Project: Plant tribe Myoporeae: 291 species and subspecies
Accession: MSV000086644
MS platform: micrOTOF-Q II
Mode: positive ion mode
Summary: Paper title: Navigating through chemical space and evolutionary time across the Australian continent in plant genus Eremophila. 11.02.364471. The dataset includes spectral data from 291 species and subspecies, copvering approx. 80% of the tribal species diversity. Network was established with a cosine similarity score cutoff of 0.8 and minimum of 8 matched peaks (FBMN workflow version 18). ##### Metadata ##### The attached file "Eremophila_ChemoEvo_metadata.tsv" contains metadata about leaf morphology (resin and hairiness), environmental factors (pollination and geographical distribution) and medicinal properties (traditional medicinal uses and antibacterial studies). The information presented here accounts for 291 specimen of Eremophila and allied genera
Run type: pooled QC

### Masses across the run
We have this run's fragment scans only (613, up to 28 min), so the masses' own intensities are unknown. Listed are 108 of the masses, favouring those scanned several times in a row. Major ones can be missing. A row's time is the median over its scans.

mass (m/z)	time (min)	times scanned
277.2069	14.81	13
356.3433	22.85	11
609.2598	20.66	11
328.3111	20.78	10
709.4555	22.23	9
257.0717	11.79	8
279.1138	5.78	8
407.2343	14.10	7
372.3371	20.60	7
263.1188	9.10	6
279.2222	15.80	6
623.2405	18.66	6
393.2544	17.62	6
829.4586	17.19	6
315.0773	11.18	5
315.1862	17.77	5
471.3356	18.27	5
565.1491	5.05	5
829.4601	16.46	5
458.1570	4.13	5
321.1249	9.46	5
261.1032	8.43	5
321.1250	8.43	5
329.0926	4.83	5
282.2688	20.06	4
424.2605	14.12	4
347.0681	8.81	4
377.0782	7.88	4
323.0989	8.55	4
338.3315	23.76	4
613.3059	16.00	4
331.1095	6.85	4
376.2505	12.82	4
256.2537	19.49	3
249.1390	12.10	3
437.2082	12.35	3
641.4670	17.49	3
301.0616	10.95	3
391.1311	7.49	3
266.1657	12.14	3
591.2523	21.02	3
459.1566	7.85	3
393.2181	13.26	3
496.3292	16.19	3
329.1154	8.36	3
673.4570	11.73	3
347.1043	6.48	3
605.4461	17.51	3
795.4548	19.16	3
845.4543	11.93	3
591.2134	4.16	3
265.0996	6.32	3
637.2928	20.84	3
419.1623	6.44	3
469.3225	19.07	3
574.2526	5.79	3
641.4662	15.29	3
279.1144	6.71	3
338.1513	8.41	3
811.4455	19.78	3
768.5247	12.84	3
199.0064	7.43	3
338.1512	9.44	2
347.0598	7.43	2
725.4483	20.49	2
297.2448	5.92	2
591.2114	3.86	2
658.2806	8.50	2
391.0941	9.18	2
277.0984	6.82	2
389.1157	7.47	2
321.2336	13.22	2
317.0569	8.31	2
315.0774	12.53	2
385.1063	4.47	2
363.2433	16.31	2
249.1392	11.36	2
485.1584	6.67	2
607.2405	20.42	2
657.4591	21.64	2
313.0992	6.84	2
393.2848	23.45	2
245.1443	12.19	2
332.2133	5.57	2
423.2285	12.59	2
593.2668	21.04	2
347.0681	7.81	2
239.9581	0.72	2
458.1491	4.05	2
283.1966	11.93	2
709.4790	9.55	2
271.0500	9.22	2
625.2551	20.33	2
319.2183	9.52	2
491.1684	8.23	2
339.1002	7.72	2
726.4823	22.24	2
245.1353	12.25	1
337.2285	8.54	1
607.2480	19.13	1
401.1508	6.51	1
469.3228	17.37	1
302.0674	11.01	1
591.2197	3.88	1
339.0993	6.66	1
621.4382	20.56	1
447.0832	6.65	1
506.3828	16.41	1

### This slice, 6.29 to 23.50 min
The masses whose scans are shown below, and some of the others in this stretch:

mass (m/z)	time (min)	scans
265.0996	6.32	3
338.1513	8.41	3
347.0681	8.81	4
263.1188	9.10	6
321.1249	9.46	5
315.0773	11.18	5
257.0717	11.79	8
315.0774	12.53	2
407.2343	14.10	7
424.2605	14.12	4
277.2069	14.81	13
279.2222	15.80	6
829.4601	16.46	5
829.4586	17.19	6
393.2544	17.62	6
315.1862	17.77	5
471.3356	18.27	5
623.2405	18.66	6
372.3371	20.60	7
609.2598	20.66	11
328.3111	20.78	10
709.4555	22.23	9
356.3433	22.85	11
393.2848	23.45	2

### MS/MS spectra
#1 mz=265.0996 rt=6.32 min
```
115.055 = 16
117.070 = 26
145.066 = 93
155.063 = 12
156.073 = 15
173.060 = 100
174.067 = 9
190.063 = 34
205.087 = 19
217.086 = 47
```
Probably not a sample metabolite as such: calcium adduct ion, CaC12H19NO3+.

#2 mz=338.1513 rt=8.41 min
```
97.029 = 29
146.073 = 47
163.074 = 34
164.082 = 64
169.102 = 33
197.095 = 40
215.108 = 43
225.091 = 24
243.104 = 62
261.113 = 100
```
Probably not a sample metabolite as such: calcium adduct ion, CaC18H27O2Na+.

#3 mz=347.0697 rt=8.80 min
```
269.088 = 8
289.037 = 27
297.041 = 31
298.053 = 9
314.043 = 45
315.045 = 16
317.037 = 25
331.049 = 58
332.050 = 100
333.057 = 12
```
Likely metal adduct ion.

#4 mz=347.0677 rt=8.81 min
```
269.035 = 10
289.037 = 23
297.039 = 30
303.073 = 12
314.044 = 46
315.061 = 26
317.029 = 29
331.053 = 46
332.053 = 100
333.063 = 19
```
Likely metal adduct ion. This scan alone may not settle the call.

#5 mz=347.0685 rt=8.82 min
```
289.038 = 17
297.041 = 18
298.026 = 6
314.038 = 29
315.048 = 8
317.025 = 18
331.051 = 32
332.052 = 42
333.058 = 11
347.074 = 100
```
Likely metal adduct ion.

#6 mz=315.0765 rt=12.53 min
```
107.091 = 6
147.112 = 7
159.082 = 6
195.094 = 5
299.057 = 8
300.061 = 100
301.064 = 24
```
Likely metal adduct ion.

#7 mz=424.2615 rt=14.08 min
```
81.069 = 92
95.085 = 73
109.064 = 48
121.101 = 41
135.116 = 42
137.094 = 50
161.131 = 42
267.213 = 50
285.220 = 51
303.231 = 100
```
Tentative composition C30H34NO+. The call may need more than this one scan.
Assigned peaks:
  81.069: C6H9+
  95.085: C7H11+
  109.064: C7H9O+
  121.101: C9H13+
  135.116: C10H15+
  137.094: C9H13O+
  161.131: C12H17+
  267.213: C20H27+ (loss of C10H7NO)
  285.220: C20H29O+ (loss of C10H5N)
Candidates for C30H30O [M+NH4]+, with the chance of each:
  2,4,5-tris(1-phenylethyl)phenol, CC(c1ccccc1)c1cc(C(C)c2ccccc2)c(C(C)c2ccccc2)cc1O, p=0.10
  2,3,6-tris(1-phenylethyl)phenol, CC(c1ccccc1)c1ccc(C(C)c2ccccc2)c(C(C)c2ccccc2)c1O, p=0.09
  2,4,6-tris(1-phenylethyl)phenol, CC(c1ccccc1)c1cc(C(C)c2ccccc2)c(O)c(C(C)c2ccccc2)c1, p=0.07
  2,3,5-tris(1-phenylethyl)phenol, CC(c1ccccc1)c1cc(O)c(C(C)c2ccccc2)c(C(C)c2ccccc2)c1, p=0.03
  something else, p=0.71

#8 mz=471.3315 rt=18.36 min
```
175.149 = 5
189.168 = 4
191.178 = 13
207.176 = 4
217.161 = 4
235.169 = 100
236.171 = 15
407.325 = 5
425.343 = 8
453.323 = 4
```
Tentative composition C26H47O7+.
Assigned peaks:
  175.149: C13H19+
  191.178: C14H23+
  235.169: C15H23O2+
  453.323: C26H45O6+ (loss of H2O)

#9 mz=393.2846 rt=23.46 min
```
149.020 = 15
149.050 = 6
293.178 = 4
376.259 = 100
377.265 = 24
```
Tentative composition C21H37N4O3+.
Assigned peaks:
  376.259: C21H34N3O3+ (loss of NH3)
Candidates for C21H33N3O3 [M+NH4]+, with the chance of each:
  CC(C)(C)C(=O)Nc1cc(NC(=O)C(C)(C)C)cc(NC(=O)C(C)(C)C)c1, p=0.25
  something else, p=0.75

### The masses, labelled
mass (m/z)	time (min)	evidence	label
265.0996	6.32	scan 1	probably a calcium adduct ion
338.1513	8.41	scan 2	probably a calcium adduct ion
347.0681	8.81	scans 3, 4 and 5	probably a metal adduct ion
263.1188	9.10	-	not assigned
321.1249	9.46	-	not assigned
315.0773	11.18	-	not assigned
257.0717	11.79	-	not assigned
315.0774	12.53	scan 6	probably a metal adduct ion
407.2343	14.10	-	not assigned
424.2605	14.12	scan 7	tentatively C30H34NO+
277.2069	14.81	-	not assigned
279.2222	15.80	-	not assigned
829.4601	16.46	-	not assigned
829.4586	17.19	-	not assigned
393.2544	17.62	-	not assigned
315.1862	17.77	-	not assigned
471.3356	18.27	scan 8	tentatively C26H47O7+
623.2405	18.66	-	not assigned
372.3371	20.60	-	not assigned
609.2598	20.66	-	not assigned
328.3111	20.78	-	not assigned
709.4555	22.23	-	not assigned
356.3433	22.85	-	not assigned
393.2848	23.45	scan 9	tentatively C21H37N4O3+